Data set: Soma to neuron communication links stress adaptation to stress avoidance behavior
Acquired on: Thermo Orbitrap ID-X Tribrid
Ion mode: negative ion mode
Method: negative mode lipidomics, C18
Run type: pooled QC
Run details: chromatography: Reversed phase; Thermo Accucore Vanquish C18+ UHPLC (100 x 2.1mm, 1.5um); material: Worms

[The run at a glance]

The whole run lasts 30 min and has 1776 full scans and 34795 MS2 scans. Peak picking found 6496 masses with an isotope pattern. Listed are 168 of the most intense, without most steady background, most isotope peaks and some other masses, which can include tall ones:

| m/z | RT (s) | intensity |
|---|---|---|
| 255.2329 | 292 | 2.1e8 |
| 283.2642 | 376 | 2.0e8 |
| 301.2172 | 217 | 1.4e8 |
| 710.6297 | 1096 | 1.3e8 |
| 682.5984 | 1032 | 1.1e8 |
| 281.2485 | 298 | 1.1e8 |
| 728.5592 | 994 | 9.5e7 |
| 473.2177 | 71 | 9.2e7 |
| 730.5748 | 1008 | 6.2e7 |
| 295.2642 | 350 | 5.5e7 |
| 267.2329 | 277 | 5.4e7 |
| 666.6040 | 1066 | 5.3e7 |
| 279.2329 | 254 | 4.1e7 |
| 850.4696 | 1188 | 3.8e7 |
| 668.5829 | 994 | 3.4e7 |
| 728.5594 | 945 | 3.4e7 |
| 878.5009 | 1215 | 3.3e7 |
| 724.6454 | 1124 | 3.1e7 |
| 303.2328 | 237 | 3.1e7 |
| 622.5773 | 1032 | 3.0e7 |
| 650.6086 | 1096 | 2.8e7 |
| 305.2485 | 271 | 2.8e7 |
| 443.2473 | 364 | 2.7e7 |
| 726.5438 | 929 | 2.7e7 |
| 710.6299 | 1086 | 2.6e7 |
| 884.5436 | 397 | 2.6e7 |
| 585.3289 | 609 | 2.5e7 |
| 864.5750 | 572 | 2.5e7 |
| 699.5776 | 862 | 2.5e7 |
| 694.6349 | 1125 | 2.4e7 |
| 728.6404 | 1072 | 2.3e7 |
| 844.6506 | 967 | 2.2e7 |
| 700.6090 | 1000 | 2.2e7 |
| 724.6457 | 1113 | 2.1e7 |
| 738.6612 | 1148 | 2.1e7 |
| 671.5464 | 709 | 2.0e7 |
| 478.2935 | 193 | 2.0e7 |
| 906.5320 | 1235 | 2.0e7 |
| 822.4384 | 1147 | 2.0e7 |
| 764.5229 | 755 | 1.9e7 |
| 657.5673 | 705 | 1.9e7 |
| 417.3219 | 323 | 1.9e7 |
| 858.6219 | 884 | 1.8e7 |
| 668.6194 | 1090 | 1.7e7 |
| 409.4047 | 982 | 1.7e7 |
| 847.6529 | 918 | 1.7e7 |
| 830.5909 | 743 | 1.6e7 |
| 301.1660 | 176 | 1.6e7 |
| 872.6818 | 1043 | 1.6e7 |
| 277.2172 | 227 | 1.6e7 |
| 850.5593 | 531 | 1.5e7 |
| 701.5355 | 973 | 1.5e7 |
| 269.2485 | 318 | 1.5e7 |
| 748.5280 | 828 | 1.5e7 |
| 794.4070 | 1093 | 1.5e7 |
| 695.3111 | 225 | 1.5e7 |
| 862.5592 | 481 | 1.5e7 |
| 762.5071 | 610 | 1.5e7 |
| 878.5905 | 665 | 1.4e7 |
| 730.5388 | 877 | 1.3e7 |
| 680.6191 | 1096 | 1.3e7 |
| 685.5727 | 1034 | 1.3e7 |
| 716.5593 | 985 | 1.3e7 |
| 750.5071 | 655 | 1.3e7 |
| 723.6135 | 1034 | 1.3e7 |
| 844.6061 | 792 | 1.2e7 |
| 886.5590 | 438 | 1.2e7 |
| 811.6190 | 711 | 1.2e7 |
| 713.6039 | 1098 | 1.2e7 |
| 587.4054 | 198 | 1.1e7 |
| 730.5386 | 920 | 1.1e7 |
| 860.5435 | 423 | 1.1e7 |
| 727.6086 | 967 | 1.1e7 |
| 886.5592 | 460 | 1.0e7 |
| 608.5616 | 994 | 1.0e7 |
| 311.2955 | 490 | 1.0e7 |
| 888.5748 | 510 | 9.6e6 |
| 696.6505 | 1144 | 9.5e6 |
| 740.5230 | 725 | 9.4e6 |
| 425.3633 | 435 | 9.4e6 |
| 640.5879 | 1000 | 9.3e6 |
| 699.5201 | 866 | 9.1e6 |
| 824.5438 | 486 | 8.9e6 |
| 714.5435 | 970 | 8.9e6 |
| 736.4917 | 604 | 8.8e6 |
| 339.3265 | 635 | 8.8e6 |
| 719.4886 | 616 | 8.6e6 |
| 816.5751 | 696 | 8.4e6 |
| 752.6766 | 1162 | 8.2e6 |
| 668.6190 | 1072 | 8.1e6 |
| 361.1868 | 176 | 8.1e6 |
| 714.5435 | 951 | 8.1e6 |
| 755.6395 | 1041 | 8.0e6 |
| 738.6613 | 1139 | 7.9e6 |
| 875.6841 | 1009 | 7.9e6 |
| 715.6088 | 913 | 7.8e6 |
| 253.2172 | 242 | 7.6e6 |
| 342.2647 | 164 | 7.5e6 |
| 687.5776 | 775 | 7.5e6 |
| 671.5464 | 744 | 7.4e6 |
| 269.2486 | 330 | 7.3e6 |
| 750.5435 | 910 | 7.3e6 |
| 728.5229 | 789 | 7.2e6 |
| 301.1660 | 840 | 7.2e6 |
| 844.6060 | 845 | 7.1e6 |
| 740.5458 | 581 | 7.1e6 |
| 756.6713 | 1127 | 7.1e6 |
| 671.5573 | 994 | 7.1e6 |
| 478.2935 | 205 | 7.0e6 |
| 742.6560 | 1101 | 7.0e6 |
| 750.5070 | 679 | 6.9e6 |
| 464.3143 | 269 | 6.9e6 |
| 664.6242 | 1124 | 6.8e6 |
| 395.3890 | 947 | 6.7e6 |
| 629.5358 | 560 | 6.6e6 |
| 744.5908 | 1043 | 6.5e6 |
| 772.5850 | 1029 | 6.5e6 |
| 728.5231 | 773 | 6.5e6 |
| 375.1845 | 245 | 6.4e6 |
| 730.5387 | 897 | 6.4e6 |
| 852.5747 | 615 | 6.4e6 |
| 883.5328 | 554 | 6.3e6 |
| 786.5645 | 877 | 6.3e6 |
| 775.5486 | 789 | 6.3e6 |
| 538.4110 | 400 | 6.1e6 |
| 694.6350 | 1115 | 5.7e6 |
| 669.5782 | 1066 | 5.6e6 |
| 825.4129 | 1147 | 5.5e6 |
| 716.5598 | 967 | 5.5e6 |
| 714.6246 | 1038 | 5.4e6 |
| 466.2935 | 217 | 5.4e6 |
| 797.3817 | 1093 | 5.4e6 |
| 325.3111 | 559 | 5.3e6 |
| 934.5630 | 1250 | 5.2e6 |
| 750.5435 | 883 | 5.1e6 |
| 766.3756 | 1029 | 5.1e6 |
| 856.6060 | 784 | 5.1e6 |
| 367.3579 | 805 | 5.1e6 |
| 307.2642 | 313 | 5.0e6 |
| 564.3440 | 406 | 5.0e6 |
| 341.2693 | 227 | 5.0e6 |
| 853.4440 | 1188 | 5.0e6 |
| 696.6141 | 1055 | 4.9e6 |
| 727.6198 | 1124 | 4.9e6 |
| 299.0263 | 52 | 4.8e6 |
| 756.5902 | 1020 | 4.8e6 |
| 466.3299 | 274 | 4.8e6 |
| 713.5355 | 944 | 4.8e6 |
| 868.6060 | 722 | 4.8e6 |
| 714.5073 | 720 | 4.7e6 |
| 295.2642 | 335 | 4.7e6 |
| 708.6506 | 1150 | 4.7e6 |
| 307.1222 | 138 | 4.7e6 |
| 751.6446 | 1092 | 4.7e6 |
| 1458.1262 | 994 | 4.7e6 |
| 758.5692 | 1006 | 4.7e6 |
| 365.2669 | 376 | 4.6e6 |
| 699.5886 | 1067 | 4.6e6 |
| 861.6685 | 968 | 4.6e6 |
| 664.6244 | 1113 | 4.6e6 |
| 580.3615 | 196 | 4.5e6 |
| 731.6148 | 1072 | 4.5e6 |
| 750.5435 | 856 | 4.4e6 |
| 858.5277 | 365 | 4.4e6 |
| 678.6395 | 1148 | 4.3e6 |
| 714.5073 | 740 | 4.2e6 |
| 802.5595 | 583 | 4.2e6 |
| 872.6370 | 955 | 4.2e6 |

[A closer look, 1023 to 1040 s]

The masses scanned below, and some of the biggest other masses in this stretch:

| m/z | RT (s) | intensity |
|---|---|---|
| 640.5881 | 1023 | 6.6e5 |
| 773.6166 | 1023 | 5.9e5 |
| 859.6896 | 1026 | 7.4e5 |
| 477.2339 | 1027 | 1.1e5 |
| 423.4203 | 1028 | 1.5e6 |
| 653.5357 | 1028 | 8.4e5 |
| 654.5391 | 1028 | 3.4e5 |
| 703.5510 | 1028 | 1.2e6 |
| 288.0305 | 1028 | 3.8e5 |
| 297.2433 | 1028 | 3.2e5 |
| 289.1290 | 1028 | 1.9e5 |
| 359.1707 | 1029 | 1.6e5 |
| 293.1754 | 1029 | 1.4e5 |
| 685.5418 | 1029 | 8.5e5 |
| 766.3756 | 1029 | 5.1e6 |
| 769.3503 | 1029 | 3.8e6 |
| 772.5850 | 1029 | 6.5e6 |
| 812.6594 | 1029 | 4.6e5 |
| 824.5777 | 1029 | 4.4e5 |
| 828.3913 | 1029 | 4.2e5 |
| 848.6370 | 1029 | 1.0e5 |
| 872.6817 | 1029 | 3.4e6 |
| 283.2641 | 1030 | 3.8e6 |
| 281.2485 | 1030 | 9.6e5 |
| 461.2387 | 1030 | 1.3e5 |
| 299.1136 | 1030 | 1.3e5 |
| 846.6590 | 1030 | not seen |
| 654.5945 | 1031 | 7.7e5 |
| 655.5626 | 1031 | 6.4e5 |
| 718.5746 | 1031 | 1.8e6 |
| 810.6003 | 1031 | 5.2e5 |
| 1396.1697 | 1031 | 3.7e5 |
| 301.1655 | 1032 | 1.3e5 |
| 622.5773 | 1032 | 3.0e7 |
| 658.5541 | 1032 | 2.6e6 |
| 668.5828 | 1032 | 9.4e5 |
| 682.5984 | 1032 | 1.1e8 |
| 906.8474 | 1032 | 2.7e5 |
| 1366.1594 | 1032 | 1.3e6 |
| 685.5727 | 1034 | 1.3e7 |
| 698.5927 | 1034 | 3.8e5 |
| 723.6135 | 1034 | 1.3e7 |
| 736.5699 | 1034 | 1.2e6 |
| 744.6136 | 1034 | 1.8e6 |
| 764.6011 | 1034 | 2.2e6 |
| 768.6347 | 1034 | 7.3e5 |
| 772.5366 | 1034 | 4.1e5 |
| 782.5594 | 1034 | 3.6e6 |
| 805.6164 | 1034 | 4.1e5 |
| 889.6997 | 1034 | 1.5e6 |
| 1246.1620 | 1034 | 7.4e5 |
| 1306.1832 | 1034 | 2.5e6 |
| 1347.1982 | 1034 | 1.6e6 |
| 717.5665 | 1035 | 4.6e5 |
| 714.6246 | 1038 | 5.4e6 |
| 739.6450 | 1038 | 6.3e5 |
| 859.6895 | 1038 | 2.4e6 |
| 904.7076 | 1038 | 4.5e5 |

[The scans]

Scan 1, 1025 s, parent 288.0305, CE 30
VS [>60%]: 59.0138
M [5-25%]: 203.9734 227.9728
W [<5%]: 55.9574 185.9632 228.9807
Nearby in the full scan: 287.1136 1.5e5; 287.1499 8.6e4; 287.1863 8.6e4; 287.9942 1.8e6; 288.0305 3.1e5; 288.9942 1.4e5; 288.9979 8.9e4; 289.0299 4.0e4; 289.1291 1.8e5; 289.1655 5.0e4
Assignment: Candidate ion formulas, none certain: C11H12Cl2N3O2- 0.10. The spectrum may be mixed.

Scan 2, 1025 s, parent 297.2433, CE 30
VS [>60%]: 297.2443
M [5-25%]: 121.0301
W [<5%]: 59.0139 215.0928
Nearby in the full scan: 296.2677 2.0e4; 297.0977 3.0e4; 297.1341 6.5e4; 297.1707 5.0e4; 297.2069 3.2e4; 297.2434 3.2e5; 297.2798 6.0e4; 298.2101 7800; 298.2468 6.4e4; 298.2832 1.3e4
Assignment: Ion formula C18H33O3-; adduct and structure open.

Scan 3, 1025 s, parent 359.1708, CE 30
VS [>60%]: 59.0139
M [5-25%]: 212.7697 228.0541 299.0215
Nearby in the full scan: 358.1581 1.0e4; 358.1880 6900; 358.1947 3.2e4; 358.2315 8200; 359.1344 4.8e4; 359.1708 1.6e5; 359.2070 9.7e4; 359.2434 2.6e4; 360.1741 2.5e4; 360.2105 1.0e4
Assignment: Tentative composition C17H27O8-. Estimated probability 0.85. The spectrum may be mixed.
Peak assignments: 59.0139 = C2H3O2-

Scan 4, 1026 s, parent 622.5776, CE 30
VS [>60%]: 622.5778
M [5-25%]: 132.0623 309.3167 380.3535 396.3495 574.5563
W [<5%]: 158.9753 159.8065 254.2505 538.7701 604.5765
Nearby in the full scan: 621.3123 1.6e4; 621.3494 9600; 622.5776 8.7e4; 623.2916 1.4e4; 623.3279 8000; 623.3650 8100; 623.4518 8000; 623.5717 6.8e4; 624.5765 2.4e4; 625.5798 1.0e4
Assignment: Ion formula C39H76NO4-; adduct and structure open. This scan alone may not settle the call.

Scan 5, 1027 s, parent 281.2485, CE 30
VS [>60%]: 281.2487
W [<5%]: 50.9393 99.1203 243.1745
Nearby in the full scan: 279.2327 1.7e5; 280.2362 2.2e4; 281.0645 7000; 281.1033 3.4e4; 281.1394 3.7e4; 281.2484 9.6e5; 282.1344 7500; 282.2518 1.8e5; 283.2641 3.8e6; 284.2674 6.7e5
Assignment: Tentative composition C18H33O2-. This scan alone may not settle the call.

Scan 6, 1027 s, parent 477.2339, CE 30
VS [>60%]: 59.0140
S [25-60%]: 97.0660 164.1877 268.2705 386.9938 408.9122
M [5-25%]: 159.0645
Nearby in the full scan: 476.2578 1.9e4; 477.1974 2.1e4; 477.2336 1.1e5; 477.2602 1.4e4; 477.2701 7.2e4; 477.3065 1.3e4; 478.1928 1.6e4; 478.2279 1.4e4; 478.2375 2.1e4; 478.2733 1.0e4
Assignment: Tentative composition C22H37O11-. This scan alone may not settle the call. Estimated probability 0.76. The spectrum may be mixed.
Peak assignments: 59.0140 = C2H3O2-; 97.0660 = C6H9O-

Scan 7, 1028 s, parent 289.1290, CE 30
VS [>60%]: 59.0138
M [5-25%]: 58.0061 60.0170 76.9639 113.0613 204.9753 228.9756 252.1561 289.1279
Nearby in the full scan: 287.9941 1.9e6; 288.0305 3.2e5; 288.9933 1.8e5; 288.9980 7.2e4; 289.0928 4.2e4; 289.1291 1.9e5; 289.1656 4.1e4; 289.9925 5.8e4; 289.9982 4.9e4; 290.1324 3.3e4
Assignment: Tentative composition C13H21O7-. This scan alone may not settle the call. Estimated probability 0.87. The spectrum may be mixed.
Peak assignments: 59.0138 = C2H3O2-; 113.0613 = C6H9O2- (C7H12O5 lost); 289.1279 = C13H21O7- (precursor)

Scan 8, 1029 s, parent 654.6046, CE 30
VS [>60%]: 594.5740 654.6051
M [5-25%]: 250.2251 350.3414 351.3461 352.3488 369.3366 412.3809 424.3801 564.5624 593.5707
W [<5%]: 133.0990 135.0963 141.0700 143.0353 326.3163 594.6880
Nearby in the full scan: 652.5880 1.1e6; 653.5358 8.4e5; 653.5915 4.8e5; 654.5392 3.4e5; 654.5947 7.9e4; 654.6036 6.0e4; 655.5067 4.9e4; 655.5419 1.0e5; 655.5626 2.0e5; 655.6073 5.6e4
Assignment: Ion formula C40H80NO5-; adduct and structure open. This scan alone may not settle the call. Some main peaks are unassigned, so the spectrum may be mixed. The spectrum may be mixed.

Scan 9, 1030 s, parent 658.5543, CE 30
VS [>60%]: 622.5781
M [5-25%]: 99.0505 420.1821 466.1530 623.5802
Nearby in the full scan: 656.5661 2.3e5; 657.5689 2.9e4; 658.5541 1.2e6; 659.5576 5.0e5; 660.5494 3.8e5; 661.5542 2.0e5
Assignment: Appears at about the same time as scan 4, and the two masses fit one molecule, C39H77NO4, as [M-H]- there and [M+Cl]- here. Probably Cer 39:1;O3, C39H77NO4, as [M+Cl]-. Another ion of the same compound would help confirm this. Estimated probability 0.85.
Peak assignments: 622.5781 = C39H76NO4- (HCl lost)

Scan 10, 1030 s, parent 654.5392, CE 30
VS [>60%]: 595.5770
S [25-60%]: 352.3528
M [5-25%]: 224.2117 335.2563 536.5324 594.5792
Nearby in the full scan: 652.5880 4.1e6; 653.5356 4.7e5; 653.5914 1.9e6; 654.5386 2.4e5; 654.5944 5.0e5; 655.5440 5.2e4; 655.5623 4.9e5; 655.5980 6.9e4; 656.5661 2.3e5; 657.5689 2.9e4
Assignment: Reads as inorganic or metal-containing ion. This scan alone may not settle the call. Estimated probability 0.78. The spectrum may be mixed.

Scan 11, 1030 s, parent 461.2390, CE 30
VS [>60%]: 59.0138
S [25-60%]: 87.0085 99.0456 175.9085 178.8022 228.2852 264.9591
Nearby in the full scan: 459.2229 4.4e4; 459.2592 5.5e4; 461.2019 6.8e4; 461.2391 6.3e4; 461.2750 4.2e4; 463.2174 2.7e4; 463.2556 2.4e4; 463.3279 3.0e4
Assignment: Tentative composition C22H37O10-. Estimated probability 0.78. The spectrum may be mixed.
Peak assignments: 59.0138 = C2H3O2-; 87.0085 = C3H3O3-; 99.0456 = C5H7O2-

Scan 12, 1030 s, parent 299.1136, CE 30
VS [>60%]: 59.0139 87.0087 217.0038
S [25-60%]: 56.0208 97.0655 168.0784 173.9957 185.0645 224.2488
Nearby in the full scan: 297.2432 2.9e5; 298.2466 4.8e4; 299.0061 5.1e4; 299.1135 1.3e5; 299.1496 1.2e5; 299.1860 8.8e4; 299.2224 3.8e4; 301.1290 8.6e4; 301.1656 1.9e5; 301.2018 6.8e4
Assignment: Tentative composition C14H19O7-. This scan alone may not settle the call. The spectrum may be mixed.

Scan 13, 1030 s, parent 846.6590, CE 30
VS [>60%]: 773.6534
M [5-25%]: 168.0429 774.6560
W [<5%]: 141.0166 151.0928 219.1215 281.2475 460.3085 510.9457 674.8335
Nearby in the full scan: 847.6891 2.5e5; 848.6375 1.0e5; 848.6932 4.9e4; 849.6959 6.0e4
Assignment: Tentative composition C47H93NO9P-. This scan alone may not settle the call.

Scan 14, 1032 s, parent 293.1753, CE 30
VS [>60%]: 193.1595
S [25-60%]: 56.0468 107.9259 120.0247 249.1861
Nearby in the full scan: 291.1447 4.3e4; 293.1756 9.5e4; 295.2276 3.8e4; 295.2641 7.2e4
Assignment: Likely formula C17H26O4 ([M-H]-, ion C17H25O4-). Estimated probability 0.75.
Peak assignments: 193.1595 = C13H21O- (C4H4O3 lost); 249.1861 = C16H25O2- (CO2 lost)

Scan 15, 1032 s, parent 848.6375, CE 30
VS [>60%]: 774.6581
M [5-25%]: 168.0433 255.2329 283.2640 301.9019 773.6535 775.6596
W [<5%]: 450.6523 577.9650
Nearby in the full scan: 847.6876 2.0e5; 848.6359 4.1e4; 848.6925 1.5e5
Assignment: Tentative composition C46H91NO10P-. The spectrum may be mixed.

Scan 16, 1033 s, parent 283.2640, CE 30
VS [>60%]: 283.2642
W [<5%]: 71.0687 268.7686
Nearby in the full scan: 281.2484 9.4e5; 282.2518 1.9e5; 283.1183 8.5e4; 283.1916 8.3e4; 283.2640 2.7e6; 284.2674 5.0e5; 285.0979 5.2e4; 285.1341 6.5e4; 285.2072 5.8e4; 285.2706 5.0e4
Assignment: Tentative composition C18H35O2-. This scan alone may not settle the call.

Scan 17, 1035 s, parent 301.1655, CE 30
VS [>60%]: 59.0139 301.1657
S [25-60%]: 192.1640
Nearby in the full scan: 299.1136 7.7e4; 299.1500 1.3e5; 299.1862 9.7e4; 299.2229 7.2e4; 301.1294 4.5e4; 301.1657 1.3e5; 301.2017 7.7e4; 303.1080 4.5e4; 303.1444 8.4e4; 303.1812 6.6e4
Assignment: Ion formula C15H25O6-; adduct and structure open. This scan alone may not settle the call. Estimated probability 0.98.
Peak assignments: 59.0139 = C2H3O2-; 301.1657 = C15H25O6- (precursor)

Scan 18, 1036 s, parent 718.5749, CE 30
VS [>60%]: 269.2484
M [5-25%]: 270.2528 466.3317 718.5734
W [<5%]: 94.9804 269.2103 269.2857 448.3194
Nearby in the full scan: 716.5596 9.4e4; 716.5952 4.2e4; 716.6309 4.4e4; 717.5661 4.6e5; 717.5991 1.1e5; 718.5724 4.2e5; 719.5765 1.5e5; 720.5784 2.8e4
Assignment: Probably PE O-35:0, C40H82NO7P, as [M-H]-. Estimated probability 0.71.
Peak assignments: 269.2484 = C17H33O2-; 448.3194 = C23H47NO5P-; 718.5734 = C40H81NO7P- (precursor)

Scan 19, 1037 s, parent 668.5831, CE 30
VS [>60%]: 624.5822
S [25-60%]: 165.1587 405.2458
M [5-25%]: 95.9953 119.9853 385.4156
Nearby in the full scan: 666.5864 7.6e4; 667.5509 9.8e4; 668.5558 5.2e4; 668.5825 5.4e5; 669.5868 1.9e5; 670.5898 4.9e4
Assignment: Elutes with scan 9, and together they fit one molecule, C39H77NO4, as [M+Cl]- there and [M+HCOO]- here. The ion is then C40H78NO6-.

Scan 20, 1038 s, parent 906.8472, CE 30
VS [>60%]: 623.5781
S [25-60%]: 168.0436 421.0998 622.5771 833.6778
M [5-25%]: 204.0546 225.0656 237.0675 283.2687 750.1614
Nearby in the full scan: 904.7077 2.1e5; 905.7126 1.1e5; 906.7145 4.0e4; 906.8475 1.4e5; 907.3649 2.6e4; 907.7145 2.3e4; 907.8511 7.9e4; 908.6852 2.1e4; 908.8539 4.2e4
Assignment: Tentative composition C57H112NO6-. This scan alone may not settle the call. Some main peaks are unassigned, so the spectrum may be mixed.

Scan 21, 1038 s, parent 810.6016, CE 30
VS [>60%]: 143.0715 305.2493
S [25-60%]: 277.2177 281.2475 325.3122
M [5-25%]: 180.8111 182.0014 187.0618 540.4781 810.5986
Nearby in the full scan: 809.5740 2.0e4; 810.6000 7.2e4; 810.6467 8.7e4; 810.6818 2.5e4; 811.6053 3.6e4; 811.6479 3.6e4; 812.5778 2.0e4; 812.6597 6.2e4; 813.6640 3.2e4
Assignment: Tentative composition C46H85NO8P-. Estimated probability 0.76. Likely class: Glycerophospholipids. The spectrum may be mixed.
Peak assignments: 143.0715 = C7H11O3-; 182.0014 = C7H5NO3P-; 187.0618 = C8H11O5-; 277.2177 = C18H29O2-; 305.2493 = C20H33O2-; 540.4781 = C36H62NO2-; 810.5986 = C46H85NO8P- (precursor)

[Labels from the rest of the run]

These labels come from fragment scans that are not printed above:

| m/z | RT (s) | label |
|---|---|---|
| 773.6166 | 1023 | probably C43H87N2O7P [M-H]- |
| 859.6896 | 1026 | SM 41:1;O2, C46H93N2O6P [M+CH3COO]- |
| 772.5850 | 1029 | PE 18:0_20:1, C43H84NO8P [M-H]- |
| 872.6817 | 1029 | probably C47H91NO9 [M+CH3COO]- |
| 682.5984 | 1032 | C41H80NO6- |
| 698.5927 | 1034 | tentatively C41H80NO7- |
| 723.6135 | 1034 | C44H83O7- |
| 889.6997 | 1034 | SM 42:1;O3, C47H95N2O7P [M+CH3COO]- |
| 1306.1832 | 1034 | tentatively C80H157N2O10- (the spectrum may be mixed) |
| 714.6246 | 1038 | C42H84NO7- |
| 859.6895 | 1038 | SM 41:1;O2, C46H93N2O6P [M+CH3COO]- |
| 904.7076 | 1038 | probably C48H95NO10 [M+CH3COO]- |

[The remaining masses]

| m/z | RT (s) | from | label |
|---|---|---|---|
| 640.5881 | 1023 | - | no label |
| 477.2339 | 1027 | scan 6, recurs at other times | tentatively C22H37O11- (the spectrum may be mixed) (perhaps background, or a peak's tail) |
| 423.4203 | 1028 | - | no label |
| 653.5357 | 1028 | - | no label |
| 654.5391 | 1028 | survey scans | probably an isotope peak of 653.5357 |
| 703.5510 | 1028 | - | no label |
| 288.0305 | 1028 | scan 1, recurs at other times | no label (perhaps background, or a peak's tail) |
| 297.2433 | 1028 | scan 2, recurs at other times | probably C18H33O3- (perhaps background, or a peak's tail) |
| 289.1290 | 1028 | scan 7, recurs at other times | tentatively C13H21O7- (the spectrum may be mixed) (perhaps background, or a peak's tail) |
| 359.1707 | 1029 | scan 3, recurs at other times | tentatively C17H27O8- (the spectrum may be mixed) (perhaps background, or a peak's tail) |
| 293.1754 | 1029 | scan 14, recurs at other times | probably C17H26O4 [M-H]- (perhaps background, or a peak's tail) |
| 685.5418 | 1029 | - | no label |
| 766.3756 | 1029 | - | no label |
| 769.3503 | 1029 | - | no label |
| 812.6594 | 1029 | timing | probably [M-H]- of the molecule that gives 872.6817 (C47H91NO9) |
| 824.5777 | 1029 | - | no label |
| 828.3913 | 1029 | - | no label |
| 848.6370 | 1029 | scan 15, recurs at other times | tentatively C46H91NO10P- (the spectrum may be mixed) (perhaps background, or a peak's tail) |
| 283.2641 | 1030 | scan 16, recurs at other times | tentatively C18H35O2- (perhaps background, or a peak's tail) |
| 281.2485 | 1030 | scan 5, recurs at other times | tentatively C18H33O2- (perhaps background, or a peak's tail) |
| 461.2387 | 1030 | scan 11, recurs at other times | tentatively C22H37O10- (the spectrum may be mixed) (perhaps background, or a peak's tail) |
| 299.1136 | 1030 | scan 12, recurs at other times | tentatively C14H19O7- (the spectrum may be mixed) (perhaps background, or a peak's tail) |
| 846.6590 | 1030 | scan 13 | tentatively C47H93NO9P- (not in the survey scan, so doubtful) |
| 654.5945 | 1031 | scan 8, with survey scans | probably an isotope peak of 652.5880, and not the ion that its scan alone suggests |
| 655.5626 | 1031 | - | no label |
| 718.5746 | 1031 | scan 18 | likely PE O-35:0, C40H82NO7P [M-H]- |
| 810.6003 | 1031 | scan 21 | tentatively C46H85NO8P- (the spectrum may be mixed) |
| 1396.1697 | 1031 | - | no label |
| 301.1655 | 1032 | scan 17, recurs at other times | probably C15H25O6- (perhaps background, or a peak's tail) |
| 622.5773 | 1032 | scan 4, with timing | probably [M-H]- of the molecule that gives 658.5541 (likely Cer 39:1;O3) |
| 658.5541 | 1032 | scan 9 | likely Cer 39:1;O3, C39H77NO4 [M+Cl]- |
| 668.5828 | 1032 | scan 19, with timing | probably [M+HCOO]- of the molecule that gives 658.5541 (likely Cer 39:1;O3) |
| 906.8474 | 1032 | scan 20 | tentatively C57H112NO6- (the spectrum may be mixed) |
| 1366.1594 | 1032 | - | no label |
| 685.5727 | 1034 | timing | probably [M+NO3]- of the molecule that gives 658.5541 (likely Cer 39:1;O3) |
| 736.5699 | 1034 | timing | probably [M+CF3COO]- of the molecule that gives 658.5541 (likely Cer 39:1;O3) |
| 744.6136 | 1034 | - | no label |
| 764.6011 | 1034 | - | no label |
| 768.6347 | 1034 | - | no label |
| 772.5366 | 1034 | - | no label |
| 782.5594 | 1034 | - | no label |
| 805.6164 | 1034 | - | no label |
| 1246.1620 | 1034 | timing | probably [2M-H]- of the molecule that gives 658.5541 (likely Cer 39:1;O3) |
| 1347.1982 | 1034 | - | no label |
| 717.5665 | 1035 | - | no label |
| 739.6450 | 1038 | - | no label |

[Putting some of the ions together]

- At 1029 s, 2 masses probably come from one molecule, C47H91NO9: 872.6817 [M+CH3COO]- and 812.6594 [M-H]-.
- At 1032 s, 6 masses probably come from one molecule, likely Cer 39:1;O3 (C39H77NO4): 658.5541 [M+Cl]-, 622.5773 [M-H]-, 668.5828 [M+HCOO]-, 685.5727 [M+NO3]-, 736.5699 [M+CF3COO]- and 1246.1620 [2M-H]-.